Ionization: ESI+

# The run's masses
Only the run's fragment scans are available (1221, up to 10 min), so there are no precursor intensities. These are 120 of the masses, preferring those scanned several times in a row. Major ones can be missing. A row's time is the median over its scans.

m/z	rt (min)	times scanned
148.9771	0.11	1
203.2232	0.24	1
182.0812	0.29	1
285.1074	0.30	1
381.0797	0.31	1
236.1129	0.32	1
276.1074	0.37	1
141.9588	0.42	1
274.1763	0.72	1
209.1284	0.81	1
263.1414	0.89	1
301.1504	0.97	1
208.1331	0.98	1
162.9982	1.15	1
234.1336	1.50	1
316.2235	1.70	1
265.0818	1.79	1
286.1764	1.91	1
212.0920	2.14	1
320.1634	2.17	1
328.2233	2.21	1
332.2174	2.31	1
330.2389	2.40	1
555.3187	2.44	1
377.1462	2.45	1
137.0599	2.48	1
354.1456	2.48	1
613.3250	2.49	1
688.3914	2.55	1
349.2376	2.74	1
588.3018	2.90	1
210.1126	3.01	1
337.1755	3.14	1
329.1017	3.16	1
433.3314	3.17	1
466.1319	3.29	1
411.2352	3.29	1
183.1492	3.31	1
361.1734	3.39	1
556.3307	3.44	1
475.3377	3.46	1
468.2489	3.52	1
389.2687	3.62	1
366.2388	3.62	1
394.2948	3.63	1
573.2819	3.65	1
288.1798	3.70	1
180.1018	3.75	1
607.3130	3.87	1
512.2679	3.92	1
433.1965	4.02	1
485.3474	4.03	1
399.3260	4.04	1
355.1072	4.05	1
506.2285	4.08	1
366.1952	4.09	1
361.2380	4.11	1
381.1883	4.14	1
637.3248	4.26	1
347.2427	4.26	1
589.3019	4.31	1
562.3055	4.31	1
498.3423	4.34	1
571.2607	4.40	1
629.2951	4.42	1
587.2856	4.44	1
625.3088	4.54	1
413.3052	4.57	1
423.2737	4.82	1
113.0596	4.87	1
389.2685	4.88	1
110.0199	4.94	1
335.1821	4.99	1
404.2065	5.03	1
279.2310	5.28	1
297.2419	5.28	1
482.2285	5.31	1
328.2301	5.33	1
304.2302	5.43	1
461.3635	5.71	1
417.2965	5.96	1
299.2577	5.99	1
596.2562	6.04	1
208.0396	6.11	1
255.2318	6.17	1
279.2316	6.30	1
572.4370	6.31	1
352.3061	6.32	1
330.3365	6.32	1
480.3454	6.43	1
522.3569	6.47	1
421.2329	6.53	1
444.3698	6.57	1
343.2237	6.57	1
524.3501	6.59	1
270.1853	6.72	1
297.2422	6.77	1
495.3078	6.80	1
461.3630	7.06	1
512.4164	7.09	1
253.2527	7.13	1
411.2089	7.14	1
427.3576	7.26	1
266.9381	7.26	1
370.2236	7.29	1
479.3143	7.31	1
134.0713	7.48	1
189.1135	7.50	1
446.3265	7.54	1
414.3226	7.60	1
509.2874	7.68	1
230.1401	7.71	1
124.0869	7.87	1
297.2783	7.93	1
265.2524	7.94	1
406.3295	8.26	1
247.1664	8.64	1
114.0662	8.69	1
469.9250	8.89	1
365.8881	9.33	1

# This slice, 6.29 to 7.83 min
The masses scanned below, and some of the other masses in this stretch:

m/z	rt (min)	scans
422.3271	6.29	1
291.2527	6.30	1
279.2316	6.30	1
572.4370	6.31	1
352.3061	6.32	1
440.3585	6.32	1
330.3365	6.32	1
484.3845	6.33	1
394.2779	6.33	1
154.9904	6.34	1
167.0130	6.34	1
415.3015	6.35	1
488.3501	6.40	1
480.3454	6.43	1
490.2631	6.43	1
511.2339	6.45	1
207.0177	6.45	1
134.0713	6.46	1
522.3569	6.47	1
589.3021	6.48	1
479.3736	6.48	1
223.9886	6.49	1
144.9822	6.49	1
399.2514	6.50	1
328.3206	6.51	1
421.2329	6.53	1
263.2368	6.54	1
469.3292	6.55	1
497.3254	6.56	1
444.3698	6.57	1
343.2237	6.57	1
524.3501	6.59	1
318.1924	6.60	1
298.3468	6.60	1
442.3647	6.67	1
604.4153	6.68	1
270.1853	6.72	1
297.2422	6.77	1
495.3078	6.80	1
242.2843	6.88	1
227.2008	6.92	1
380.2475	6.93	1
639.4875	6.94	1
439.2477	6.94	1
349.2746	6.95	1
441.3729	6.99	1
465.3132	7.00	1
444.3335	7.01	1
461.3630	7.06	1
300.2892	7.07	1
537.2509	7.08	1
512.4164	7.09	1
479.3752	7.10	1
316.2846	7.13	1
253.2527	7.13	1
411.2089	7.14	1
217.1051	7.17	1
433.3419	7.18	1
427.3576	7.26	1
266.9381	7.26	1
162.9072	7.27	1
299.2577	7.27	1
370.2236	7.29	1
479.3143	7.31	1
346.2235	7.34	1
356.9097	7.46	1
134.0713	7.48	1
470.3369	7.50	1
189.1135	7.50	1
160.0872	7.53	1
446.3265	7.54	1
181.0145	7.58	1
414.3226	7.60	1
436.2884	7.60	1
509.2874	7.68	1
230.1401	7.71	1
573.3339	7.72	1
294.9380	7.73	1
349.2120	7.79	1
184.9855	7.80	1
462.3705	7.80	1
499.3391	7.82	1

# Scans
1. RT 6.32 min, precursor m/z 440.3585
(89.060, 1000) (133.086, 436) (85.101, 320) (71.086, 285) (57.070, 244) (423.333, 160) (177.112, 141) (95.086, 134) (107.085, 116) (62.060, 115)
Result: Fragment formulas: 133.086 C6H13O3+, 89.060 C4H9O2+, 85.101 C6H13+, 71.086 C5H11+. [M+NH4]+ of C22H46O7; a weak lead is CCCCCCCCCCOCCOCCOCCOCCOCCOCCO or something close to it. Likely class: Organooxygen compounds.

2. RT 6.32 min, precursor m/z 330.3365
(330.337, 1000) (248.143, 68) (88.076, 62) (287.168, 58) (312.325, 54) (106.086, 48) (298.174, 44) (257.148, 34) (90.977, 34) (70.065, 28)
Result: Ion formula probably C20H44NO2+.

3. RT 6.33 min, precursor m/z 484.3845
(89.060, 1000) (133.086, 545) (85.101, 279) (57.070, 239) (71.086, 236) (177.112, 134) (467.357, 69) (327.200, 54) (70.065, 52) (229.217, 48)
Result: Assigned product ions: 133.086 C6H13O3+, 89.060 C4H9O2+. [M+NH4]+ of C24H50O8; a weak lead is CCCCCCCCCCOCCOCCOCCOCCOCCOCCOCCO or something close to it. Likely class: Organooxygen compounds.

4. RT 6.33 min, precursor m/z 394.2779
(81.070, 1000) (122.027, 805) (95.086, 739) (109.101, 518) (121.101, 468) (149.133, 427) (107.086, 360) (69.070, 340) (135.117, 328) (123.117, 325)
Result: Assigned product ions: 122.027 C3H8NO2S+, 95.086 C7H11+, 81.070 C6H9+. Tentatively S-geranylgeranyl-cysteine, CC(C)=CCCC(C)=CCCC(C)=CCCC(C)=CCSCC(N)C(=O)O (C23H39NO2S, [M+H]+). Likely class: Prenol lipids.
Possible structures for C23H39NO2S [M+H]+ (probability):
- S-geranylgeranyl-cysteine, CC(C)=CCCC(C)=CCCC(C)=CCCC(C)=CCSCC(N)C(=O)O 59%
- CC(C)=CCCC(C)=CCC(C=C(C)CCC=C(C)C)SCC(N)C(=O)O 6%
- CC(C)=CCCC(C)=CCCC(C)=CCCC(C)=CCNC(CS)C(=O)O 5%
- CC(C)=CCCC(C)=CCCC(C)=CCCC(C)=CCOC(=O)C(N)CS 3%
- none of these 27%

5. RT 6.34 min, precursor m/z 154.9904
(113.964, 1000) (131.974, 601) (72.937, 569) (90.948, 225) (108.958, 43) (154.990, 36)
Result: Reads as inorganic or metal-containing ion.

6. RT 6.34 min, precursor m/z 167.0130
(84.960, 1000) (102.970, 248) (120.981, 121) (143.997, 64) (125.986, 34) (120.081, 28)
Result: Reads as inorganic or metal-containing ion.

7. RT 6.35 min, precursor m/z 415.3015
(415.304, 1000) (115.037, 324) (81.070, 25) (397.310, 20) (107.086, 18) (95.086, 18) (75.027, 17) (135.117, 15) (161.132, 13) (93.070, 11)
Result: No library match. No formula scored well. Low-mass fragments fit 107.086 C8H11+, 95.086 C7H11+, 81.070 C6H9+.

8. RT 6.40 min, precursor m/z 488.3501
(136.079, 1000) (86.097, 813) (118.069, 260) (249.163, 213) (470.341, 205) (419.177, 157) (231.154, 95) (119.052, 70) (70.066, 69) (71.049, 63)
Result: Ion formula probably C26H51NO5P+. This ion alone may not settle the call. Much of the strong signal is not assigned to this ion.

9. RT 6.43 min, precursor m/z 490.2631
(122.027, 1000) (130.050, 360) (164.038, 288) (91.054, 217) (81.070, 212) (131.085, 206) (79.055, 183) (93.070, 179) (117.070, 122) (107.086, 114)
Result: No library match. Formula candidates: C27H40NO5S+, score 0.67. If C27H40NO5S+: peaks explained: 164.038 C5H10NO3S+, 131.085 C10H11+, 130.050 C5H8NO3+, 122.027 C3H8NO2S+, 91.054 C7H7+, 81.070 C6H9+.

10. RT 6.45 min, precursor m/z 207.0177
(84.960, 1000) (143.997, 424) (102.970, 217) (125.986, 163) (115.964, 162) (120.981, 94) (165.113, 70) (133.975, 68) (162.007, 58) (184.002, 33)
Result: Reads as inorganic or metal-containing ion.

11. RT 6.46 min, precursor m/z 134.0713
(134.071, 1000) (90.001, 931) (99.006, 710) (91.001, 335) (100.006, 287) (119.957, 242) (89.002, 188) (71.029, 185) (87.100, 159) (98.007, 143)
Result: Composition C7H8N3+; not identified further. This scan alone may not settle the call. Much of the strong signal is not assigned to this ion.

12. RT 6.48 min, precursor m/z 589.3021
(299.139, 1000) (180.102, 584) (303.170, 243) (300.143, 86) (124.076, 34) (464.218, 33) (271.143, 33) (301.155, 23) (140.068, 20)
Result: Fragments: 303.170 C17H23N2O3+, 299.139 C17H19N2O3+, 180.102 C10H14NO2+. [M+H]+ of C33H40N4O6; a weak lead is C=CC1=C(C)C(Cc2[nH]c(Cc3[nH]c(C=C4NC(=O)C(C)=C4CC)c(C)c3CCC(=O)O)c(CCC(=O)O)c2C)NC1=O or something close to it. Likely class: Tetrapyrroles and derivatives.

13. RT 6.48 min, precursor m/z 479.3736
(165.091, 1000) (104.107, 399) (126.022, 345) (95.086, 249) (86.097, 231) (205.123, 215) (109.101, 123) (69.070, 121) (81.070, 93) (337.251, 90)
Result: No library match. No formula scored well. Low-mass fragments fit 109.101 C8H13+, 104.107 C5H14NO+, 95.086 C7H11+, 86.097 C5H12N+, 69.070 C5H9+. Commonly read as 104.107 (choline), 86.097 (leucine or isoleucine immonium), though other structures fit.

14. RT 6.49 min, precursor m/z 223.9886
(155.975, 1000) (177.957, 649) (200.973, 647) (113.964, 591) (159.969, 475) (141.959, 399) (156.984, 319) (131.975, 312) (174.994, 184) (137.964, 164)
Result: Reads as inorganic or metal-containing ion.

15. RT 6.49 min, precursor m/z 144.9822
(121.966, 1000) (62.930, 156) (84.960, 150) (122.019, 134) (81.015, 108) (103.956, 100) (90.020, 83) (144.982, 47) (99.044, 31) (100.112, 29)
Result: Reads as inorganic or metal-containing ion.

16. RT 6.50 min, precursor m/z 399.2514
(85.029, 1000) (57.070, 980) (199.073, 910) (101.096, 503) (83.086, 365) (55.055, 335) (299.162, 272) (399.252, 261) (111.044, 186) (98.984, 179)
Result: Fragment formulas: 85.029 C4H5O2+, 57.070 C4H9+. Likely Tri(butoxyethyl)phosphate, CCCCOCCOP(=O)(OCCOCCCC)OCCOCCCC (C18H39O7P, [M+H]+). Likely class: Organic phosphoric acids and derivatives.
Possible structures for C18H39O7P [M+H]+ (probability):
- Tri(butoxyethyl)phosphate, CCCCOCCOP(=O)(OCCOCCCC)OCCOCCCC 80%
- none of these 20%

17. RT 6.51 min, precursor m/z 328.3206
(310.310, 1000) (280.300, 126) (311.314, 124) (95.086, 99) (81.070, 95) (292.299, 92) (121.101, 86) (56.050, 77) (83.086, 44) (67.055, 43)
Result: Assigned product ions: 310.310 C20H40NO+, 292.299 C20H38N+, 280.300 C19H38N+, 121.101 C9H13+, 95.086 C7H11+, 81.070 C6H9+. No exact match. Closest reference: SPB 17:1;O2 ([M+H]+ 286.2741), shifted by +42.0470 (+C3H6). That gives C20H41NO2 ([M+H]+). The scaffold is a hypothesis.

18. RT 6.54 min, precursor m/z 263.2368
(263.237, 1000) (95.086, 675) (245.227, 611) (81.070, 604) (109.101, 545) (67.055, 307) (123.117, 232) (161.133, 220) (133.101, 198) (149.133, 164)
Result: Peaks explained: 245.227 C18H29+, 123.117 C9H15+, 109.101 C8H13+, 95.086 C7H11+, 81.070 C6H9+, 67.055 C5H7+. Composition C18H31O+; not identified further. Likely class: Fatty Acyls.

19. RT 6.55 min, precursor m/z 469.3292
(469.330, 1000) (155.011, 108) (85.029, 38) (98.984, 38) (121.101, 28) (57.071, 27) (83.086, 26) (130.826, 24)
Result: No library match. Formula candidates: C23H50O7P+, score 0.51; C28H46NaO4+, score 0.09. If right, neutral C23H49O7P, [M+H]+. If C23H50O7P+: peaks explained: 155.011 C3H8O5P+, 121.101 C9H13+, 98.984 H4O4P+, 85.029 C4H5O2+.

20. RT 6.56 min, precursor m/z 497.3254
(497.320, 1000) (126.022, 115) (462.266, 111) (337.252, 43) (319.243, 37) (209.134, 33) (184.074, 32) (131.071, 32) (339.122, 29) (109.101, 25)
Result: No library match. No formula scored well. Low-mass fragments fit 131.071 C6H11O3+, 109.101 C8H13+.

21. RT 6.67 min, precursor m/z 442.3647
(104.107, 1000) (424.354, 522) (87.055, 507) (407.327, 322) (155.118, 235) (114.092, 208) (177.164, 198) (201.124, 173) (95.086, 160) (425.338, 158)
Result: Assigned product ions: 424.354 C24H46N3O3+, 407.327 C24H43N2O3+, 155.118 C8H15N2O+, 114.092 C6H12NO+, 104.107 C5H14NO+, 87.055 C3H7N2O+. Ion formula probably C24H48N3O4+.

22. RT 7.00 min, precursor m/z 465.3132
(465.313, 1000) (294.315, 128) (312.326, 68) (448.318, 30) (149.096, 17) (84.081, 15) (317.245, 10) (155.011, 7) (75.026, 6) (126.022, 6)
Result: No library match. Formula candidates: C26H45N2O3S+, score 0.08. Low-mass fragments fit 149.096 C10H13O+, 84.081 C5H10N+.

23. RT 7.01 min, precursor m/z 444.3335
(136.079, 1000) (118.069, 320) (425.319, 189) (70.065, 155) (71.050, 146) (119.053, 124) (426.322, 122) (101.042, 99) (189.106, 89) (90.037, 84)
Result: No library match. No formula scored well. Precursor loses H2O to 426.322. Low-mass fragments fit 71.050 C4H7O+, 70.065 C4H8N+. Commonly read as 70.065 (proline immonium), though other structures fit.

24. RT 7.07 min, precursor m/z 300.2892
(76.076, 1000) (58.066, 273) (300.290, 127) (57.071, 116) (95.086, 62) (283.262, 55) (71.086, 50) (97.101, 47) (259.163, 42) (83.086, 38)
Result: Fragment formulas: 95.086 C7H11+, 76.076 C3H10NO+, 58.066 C3H8N+, 57.071 C4H9+. Composition C18H38NO2+; not identified further. Likely class: Fatty Acyls.

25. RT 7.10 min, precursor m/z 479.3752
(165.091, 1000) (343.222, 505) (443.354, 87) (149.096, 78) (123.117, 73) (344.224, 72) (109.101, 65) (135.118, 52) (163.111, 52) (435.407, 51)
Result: Assigned ions: 443.354 C29H47O3+, 165.091 C10H13O2+, 149.096 C10H13O+, 123.117 C9H15+. Ion C29H51O5+, likely [M+H]+ of C29H50O5; structure open. Likely class: Prenol lipids.
Possible structures for C29H50O5 [M+H]+ (probability):
- Cc1c(C)c2c(c(C)c1O)CCC(C)(CCCC(C)CCCC(C)(O)CCC(O)C(C)(C)O)O2 49%
- CCC(O)C(O)CCC(C)(O)CCCC(C)CCCC1(C)CCc2c(C)c(O)c(C)c(C)c2O1 9%
- Cc1c(C)c2c(c(C)c1O)CCC(C)(CCCC(CO)CCCC(CO)CCCC(C)CO)O2 7%
- none of these 35%

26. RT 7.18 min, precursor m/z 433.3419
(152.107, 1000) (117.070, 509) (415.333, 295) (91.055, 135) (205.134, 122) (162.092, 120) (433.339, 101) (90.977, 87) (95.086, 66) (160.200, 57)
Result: Ion C26H45N2O3+, likely [M+H]+ of C26H44N2O3; structure open.
Possible structures for C26H44N2O3 [M+H]+ (probability):
- CCCCCCCCCCCCCC(=O)NC(C)C(=O)NC(CO)Cc1ccccc1 (in silico) 18%
- none of these 82%

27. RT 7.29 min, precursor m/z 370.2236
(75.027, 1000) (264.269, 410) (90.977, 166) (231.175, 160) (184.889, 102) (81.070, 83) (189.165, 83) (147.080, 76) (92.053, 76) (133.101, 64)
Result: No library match. Formula candidates: C20H36NOS2+, score 0.62. If right, neutral C20H35NOS2, [M+H]+. If C20H36NOS2+: assigned ions: 264.269 C18H34N+, 75.027 C3H7S+.

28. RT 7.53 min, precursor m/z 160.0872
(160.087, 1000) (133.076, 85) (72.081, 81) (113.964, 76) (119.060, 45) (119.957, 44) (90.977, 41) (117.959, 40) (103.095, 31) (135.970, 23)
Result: Ion formula probably C9H10N3+.

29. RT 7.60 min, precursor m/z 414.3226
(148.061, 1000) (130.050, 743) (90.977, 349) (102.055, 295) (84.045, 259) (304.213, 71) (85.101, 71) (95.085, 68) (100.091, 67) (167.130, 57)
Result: Fragments: 148.061 C5H10NO4+, 130.050 C5H8NO3+, 102.055 C4H8NO2+, 95.085 C7H11+, 85.101 C6H13+, 84.045 C4H6NO+. Glu-C18:0, C23H43NO5, [M+H]+, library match (level 2). SMILES CCCCCCCCCCCCCCCCCC(=O)NC(CCC(=O)O)C(=O)O Branching and double-bond position are not determined by this spectrum.

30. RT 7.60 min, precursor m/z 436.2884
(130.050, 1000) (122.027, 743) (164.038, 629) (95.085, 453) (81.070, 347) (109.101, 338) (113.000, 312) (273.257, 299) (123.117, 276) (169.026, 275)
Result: Assigned ions: 164.038 C5H10NO3S+, 130.050 C5H8NO3+, 122.027 C3H8NO2S+. Ion C25H42NO3S+, likely [M+H]+ of C25H41NO3S; structure open. Likely class: Prenol lipids.
Possible structures for C25H41NO3S [M+H]+ (probability):
- N-Acetyl-S-geranylgeranyl-cysteine, CC(=O)NC(CSCC=C(C)CCC=C(C)CCC=C(C)CCC=C(C)C)C(=O)O 48%
- CC(=O)NC(CSC(C=C(C)CCC=C(C)C)CC=C(C)CCC=C(C)C)C(=O)O 4%
- none of these 48%

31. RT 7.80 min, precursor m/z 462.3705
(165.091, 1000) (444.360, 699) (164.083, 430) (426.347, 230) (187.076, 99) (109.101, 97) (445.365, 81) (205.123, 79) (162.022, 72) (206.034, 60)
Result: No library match. Formula candidates: C25H53NO4P+, score 0.60; C27H48N3O3+, score 0.38. If right, neutral C25H52NO4P, [M+H]+. Precursor loses H2O to 444.360. Low-mass fragments fit 109.101 C8H13+.

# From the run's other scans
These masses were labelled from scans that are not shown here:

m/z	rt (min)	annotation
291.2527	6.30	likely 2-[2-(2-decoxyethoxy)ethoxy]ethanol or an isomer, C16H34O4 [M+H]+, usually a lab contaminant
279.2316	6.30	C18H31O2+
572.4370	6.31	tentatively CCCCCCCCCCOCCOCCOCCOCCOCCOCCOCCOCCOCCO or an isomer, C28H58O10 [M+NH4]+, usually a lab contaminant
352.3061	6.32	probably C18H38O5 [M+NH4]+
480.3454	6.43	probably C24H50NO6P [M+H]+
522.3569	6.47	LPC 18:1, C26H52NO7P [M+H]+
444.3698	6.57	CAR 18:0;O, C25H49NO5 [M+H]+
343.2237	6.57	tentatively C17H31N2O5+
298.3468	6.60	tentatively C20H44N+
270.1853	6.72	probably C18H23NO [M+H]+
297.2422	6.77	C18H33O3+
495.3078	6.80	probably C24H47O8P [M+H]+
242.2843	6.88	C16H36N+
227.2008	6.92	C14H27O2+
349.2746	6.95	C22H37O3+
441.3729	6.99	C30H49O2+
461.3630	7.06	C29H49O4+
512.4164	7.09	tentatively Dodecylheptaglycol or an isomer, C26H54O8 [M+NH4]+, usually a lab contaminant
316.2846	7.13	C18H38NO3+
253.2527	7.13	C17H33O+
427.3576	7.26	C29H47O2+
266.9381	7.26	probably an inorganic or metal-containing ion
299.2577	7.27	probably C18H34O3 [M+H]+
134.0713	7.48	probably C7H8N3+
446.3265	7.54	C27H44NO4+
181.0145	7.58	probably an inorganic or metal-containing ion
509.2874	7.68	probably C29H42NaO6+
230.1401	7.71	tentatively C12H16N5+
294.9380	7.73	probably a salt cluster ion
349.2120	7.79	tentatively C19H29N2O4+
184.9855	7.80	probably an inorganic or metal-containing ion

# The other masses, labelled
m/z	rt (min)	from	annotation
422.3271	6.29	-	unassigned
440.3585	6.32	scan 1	tentatively CCCCCCCCCCOCCOCCOCCOCCOCCOCCO or an isomer, C22H46O7 [M+NH4]+, usually a lab contaminant
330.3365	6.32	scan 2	tentatively C20H44NO2+
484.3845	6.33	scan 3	tentatively CCCCCCCCCCOCCOCCOCCOCCOCCOCCOCCO or an isomer, C24H50O8 [M+NH4]+, usually a lab contaminant
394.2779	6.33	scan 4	tentatively S-geranylgeranyl-cysteine, C23H39NO2S [M+H]+
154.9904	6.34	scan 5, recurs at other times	probably an inorganic or metal-containing ion (perhaps background, or a peak's tail)
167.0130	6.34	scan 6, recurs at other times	probably an inorganic or metal-containing ion (perhaps background, or a peak's tail)
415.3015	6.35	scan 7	unassigned
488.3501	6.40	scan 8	tentatively C26H51NO5P+ (the spectrum may be mixed)
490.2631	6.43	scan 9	unassigned
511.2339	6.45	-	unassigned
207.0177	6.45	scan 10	probably an inorganic or metal-containing ion
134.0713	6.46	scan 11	probably C7H8N3+ (the spectrum may be mixed)
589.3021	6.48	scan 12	tentatively C=CC1=C(C)C(Cc2[nH]c(Cc3[nH]c(C=C4NC(=O)C(C)=C4CC)c(C)c3CCC(=O)O)c(CCC(=O)O)c2C)NC1=O or an isomer, C33H40N4O6 [M+H]+
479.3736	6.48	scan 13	unassigned
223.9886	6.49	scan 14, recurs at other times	probably an inorganic or metal-containing ion (perhaps background, or a peak's tail)
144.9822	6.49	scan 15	probably an inorganic or metal-containing ion
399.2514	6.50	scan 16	likely Tri(butoxyethyl)phosphate, C18H39O7P [M+H]+, usually a lab contaminant
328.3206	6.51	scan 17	probably C20H41NO2 [M+H]+
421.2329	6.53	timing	probably [M+Na]+ of the molecule that gives 399.2514 (likely Tri(butoxyethyl)phosphate), usually a lab contaminant
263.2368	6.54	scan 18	C18H31O+
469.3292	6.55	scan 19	unassigned
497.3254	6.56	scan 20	unassigned
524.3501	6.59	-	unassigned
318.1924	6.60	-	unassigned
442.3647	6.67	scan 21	tentatively C24H48N3O4+
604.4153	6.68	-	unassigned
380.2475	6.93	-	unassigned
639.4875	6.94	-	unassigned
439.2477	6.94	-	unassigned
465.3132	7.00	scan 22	unassigned
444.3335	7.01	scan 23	unassigned
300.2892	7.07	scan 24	C18H38NO2+
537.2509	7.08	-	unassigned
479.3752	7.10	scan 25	probably C29H50O5 [M+H]+
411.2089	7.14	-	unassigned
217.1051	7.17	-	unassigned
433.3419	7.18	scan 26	probably C26H44N2O3 [M+H]+
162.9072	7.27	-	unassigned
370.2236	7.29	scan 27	unassigned
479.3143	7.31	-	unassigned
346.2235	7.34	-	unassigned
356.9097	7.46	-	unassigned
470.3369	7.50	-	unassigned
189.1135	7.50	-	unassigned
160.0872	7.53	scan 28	tentatively C9H10N3+
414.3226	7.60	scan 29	putatively Glu-C18:0 or an isomer, C23H43NO5 [M+H]+
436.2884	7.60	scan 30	probably C25H41NO3S [M+H]+
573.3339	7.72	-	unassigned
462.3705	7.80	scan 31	unassigned
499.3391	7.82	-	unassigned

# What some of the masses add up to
- At 6.50 min, 2 masses probably come from one molecule, likely Tri(butoxyethyl)phosphate (C18H39O7P), usually a lab contaminant: 399.2514 [M+H]+ and 421.2329 [M+Na]+.